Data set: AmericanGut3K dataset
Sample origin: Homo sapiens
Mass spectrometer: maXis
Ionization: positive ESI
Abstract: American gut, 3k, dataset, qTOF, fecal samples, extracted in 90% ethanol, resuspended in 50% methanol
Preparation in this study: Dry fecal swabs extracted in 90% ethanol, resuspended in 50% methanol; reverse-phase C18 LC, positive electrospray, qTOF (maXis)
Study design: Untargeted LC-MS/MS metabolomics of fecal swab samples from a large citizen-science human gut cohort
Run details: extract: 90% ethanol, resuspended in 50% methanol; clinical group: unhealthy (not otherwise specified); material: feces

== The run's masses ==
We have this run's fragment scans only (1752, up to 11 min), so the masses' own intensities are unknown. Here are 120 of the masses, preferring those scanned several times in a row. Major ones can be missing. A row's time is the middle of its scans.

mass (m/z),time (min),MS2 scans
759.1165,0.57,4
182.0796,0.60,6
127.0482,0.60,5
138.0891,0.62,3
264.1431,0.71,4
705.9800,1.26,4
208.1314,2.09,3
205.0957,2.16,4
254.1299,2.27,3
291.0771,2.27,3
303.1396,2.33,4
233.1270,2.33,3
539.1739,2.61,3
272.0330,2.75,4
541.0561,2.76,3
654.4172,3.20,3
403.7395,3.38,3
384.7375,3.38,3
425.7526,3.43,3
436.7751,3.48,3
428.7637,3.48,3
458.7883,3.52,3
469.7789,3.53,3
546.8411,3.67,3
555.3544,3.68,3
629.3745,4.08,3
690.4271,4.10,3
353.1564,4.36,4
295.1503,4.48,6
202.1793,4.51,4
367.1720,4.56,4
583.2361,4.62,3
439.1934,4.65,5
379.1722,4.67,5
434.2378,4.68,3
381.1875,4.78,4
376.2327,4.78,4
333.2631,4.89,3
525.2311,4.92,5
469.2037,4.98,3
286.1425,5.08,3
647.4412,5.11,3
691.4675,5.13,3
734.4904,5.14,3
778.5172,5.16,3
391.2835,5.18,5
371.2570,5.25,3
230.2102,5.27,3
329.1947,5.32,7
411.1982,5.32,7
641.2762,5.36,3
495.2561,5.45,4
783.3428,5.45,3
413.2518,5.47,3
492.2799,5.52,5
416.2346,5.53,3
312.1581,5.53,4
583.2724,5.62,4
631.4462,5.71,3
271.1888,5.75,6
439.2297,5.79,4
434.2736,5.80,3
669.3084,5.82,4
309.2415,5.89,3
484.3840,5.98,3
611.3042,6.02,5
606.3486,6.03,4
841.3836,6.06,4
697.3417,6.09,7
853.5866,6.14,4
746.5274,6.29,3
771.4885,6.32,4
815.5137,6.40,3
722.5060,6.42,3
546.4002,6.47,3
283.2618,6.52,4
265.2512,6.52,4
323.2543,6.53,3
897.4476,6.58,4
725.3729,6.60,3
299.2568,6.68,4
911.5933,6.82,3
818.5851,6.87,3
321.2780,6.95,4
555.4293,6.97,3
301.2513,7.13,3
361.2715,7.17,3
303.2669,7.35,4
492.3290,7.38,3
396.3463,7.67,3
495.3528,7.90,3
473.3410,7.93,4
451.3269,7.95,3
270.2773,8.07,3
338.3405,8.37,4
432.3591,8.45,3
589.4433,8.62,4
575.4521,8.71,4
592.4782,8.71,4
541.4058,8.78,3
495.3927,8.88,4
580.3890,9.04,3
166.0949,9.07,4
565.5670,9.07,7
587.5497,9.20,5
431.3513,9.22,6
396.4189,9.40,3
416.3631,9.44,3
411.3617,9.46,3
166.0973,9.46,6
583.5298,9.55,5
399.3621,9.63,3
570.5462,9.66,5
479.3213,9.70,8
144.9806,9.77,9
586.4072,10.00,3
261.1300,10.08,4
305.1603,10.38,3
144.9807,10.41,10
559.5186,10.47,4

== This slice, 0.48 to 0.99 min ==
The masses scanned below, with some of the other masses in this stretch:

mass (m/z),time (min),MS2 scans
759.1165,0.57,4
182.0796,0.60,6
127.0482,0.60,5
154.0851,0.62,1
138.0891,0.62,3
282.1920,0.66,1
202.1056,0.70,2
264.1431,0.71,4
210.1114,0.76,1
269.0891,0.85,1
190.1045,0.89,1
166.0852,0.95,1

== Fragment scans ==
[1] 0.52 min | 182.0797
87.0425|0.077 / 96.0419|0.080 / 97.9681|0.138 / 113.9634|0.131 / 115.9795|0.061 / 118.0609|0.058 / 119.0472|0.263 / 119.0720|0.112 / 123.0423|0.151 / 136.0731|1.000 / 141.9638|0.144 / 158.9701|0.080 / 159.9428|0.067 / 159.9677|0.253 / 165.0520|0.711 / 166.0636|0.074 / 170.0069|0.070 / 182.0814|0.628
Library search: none. No confident formula. Mass differences fit NH3 to 165.0520, CH2O2 to 136.0731. Fragments with one fitting formula: 87.0425 C4H7O2+.

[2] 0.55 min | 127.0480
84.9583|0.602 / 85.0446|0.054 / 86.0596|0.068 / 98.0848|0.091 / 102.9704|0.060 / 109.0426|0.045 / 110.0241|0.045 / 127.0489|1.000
Reads as inorganic or metal-containing ion. A better scan would help confirm this.

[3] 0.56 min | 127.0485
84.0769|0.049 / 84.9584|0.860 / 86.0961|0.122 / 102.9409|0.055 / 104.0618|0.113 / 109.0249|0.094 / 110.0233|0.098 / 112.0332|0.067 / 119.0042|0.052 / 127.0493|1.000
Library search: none. No confident formula. Fragments with one fitting formula: 110.0233 C5H4NO2+.

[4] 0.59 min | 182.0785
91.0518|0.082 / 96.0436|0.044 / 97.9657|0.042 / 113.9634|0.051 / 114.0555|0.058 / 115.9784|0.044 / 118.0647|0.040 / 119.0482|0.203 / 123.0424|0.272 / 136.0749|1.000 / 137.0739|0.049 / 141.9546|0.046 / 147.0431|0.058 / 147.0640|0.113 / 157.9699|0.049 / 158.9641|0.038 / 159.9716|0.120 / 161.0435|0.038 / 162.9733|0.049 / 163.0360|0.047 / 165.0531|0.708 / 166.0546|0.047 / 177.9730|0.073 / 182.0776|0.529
Ion formula probably C7H13NNaO3+. A better scan would help confirm this.

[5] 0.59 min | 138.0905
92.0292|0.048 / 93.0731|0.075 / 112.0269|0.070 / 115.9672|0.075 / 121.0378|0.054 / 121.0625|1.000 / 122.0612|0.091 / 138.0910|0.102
Ion formula C8H12NO+; adduct and structure open. A better scan would help confirm this.
Peak assignments: 138.0910 C8H12NO+ (precursor); 121.0625 C8H9O+

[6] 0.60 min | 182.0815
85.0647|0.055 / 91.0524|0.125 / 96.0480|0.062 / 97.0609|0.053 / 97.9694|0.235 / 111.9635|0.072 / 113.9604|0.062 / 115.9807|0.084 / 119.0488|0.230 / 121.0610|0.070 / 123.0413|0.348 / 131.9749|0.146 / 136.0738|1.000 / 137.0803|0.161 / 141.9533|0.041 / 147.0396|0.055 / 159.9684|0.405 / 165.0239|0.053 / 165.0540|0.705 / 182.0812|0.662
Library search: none. No confident formula. Mass differences fit NH3 to 165.0540, CH2O2 to 136.0738. Fragments with one fitting formula: 85.0647 C5H9O+.

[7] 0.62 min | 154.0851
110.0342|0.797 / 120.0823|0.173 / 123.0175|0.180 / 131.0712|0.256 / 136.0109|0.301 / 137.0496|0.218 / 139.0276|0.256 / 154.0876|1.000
Ion formula probably C8H12NO2+. This ion alone may not settle the call.

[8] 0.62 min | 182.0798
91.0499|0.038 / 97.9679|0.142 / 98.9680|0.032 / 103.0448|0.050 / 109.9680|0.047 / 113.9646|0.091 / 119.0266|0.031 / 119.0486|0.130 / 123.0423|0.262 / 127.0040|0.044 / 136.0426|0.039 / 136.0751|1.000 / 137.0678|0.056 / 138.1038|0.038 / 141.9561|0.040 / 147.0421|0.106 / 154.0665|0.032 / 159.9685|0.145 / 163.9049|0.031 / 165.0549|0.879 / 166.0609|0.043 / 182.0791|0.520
[M+H]+ of C9H11NO3, probably Tyrosine, NC(Cc1ccc(O)cc1)C(=O)O. Class: Carboxylic acids and derivatives. A better scan would help confirm this.
Structure candidates for C9H11NO3 [M+H]+, most likely first: Tyrosine, NC(Cc1ccc(O)cc1)C(=O)O: 86%; something else: 14%
Peak assignments: 182.0791 C9H12NO3+ (precursor); 147.0421 C9H7O2+; 136.0751 C8H10NO+ tyrosine immonium; 123.0423 C7H7O2+; 119.0486 C8H7O+

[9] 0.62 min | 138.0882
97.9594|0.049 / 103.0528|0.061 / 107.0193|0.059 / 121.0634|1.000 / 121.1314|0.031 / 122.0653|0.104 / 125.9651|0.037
Ion formula probably C6H13NNaO+. This ion alone may not settle the call.

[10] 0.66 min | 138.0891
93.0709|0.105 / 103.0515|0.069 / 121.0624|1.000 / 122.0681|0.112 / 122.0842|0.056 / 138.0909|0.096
Ion formula probably C6H13NNaO+. This ion alone may not settle the call.

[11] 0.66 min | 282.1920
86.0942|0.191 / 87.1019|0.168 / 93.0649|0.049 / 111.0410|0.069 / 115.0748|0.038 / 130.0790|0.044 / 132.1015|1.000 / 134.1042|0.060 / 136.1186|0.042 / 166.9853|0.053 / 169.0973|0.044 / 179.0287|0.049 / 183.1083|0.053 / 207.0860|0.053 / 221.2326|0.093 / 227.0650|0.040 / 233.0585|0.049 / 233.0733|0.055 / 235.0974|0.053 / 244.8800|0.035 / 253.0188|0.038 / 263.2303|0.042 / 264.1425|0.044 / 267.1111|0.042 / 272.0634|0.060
Ion C12H28NO6+, likely [M+H]+ of C12H27NO6; structure open. A better scan would help confirm this.
Structure candidates for C12H27NO6 [M+H]+, most likely first: OCCOCCOCCOCCN(CCO)CCO: 13%; OCCOCCNCCOCCOCCOCCO: 5%; something else: 82%
Peak assignments: 132.1015 C6H14NO2+

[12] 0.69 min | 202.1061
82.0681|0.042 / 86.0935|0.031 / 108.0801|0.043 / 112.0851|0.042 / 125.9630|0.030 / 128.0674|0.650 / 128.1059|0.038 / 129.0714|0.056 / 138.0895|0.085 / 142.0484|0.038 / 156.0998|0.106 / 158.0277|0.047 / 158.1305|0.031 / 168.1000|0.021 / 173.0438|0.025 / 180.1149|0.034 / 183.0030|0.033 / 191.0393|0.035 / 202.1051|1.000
Ion formula probably C9H16NO4+. This spectrum alone may not be enough to confirm it.

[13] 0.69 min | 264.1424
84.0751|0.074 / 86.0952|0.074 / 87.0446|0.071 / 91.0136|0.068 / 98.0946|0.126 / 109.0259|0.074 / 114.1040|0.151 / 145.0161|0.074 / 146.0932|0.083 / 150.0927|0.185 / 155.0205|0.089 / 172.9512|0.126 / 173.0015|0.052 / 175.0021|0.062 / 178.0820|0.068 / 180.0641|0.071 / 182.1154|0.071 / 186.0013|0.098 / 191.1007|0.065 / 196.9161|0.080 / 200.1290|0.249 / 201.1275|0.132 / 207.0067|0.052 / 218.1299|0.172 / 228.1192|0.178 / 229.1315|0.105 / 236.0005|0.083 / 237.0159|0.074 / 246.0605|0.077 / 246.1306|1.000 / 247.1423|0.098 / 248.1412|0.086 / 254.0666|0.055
Ion C11H22NO6+, likely [M+H]+ of C11H21NO6; structure open. Class: Carboxylic acids and derivatives. A better scan would help confirm this.
Structure candidates for C11H21NO6 [M+H]+, most likely first: CC(C)CC(NCC(=O)C(O)C(O)CO)C(=O)O: 16%; CC(C)CC(NCC1(O)OCC(O)C1O)C(=O)O (in silico): 4%; something else: 80%
Peak assignments: 246.1306 C11H20NO5+; 228.1192 C11H18NO4+; 182.1154 C10H16NO2+; 180.0641 C9H10NO3+; 98.0946 C6H12N+; 86.0952 C5H12N+

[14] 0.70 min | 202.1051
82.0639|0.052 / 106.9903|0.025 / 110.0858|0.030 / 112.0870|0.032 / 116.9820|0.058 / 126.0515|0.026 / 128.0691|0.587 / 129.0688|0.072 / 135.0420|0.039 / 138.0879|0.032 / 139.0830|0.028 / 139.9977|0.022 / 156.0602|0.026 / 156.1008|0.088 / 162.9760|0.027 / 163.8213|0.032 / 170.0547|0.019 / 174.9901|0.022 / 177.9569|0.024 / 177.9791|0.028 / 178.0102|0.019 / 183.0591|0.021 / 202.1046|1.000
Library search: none. No confident formula. Fragments with one fitting formula: 156.1008 C8H14NO2+, 82.0639 C5H8N+.

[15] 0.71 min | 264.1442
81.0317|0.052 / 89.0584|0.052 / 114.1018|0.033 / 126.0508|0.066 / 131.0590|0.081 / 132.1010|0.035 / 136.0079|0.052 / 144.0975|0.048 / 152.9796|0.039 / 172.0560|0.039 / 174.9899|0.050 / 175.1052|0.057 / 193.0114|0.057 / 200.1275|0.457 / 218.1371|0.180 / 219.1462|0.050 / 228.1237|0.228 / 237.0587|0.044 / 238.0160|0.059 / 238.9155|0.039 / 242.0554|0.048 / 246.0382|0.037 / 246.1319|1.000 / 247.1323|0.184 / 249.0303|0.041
Ion C11H22NO6+, likely [M+H]+ of C11H21NO6; structure open. Class: Carboxylic acids and derivatives. A better scan would help confirm this.
Structure candidates for C11H21NO6 [M+H]+, most likely first: CC(C)CC(NCC(=O)C(O)C(O)CO)C(=O)O: 17%; CC(C)CC(NCC1(O)OCC(O)C1O)C(=O)O (in silico): 5%; something else: 78%
Peak assignments: 246.1319 C11H20NO5+; 218.1371 C10H20NO4+; 89.0584 C4H9O2+; 81.0317 C5H5O+

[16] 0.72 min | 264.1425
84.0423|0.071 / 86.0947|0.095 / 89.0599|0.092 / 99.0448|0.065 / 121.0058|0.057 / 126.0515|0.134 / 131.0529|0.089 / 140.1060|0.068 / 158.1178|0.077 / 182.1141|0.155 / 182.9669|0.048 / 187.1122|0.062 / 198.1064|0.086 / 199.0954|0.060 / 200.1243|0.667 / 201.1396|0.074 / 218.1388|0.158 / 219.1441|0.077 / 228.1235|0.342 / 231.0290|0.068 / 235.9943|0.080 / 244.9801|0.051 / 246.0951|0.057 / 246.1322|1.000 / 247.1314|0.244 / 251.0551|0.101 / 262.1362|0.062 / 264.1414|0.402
Ion formula C11H22NO6+; adduct and structure open. A better scan would help confirm this.

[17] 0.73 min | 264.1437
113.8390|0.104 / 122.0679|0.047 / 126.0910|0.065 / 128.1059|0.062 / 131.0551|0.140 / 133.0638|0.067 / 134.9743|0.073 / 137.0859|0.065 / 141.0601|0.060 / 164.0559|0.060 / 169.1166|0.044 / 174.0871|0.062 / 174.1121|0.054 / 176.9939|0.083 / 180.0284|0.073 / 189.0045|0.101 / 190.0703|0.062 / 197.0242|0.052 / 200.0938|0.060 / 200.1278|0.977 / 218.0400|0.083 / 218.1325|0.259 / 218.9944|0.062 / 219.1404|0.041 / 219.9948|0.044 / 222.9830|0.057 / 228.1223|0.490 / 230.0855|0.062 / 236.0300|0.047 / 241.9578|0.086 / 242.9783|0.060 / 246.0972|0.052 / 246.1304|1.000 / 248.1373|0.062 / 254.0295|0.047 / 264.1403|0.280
Ion formula C11H22NO6+; adduct and structure open. A better scan would help confirm this.

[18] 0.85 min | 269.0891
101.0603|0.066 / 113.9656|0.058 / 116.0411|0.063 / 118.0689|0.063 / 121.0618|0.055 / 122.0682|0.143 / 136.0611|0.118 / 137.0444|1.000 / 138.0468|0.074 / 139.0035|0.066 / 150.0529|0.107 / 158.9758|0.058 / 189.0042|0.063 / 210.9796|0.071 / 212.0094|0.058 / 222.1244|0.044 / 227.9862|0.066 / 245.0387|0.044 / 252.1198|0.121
[M+H]+ of C10H12N4O5, probably Inosine, O=c1nc[nH]c2c1ncn2C1OC(CO)C(O)C1O. Class: Purine nucleosides. A better scan would help confirm this.
Structure candidates for C10H12N4O5 [M+H]+, most likely first: Inosine, O=c1nc[nH]c2c1ncn2C1OC(CO)C(O)C1O: 84%; something else: 16%
Peak assignments: 150.0529 C8H8NO2+; 137.0444 C5H5N4O+ (piece *n1cnc2c(=O)nc[nH]c21); 136.0611 C7H8N2O+•

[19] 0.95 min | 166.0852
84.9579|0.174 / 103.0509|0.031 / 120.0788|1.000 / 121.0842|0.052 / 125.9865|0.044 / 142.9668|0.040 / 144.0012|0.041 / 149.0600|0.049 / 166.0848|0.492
[M+H]+ of C9H11NO2; best candidate, uncertain: Phenylalanine, NC(Cc1ccccc1)C(=O)O. A better scan would help confirm this.
Structure candidates for C9H11NO2 [M+H]+, most likely first: Phenylalanine, NC(Cc1ccccc1)C(=O)O: 52%; something else: 48%
Peak assignments: 166.0848 C9H12NO2+ (precursor); 120.0788 C8H10N+

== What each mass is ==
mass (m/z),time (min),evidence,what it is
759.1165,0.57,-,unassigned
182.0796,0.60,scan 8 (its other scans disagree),"likely Tyrosine, C9H11NO3 [M+H]+"
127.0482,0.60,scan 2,probably an inorganic or metal-containing ion
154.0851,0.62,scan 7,tentatively C8H12NO2+
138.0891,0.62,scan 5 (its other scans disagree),probably C8H12NO+
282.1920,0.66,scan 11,probably C12H27NO6 [M+H]+
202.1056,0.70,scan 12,tentatively C9H16NO4+
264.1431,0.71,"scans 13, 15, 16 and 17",probably C11H21NO6 [M+H]+
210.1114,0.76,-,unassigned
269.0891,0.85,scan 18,"likely Inosine, C10H12N4O5 [M+H]+"
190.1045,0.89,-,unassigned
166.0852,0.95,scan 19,"tentatively Phenylalanine, C9H11NO2 [M+H]+"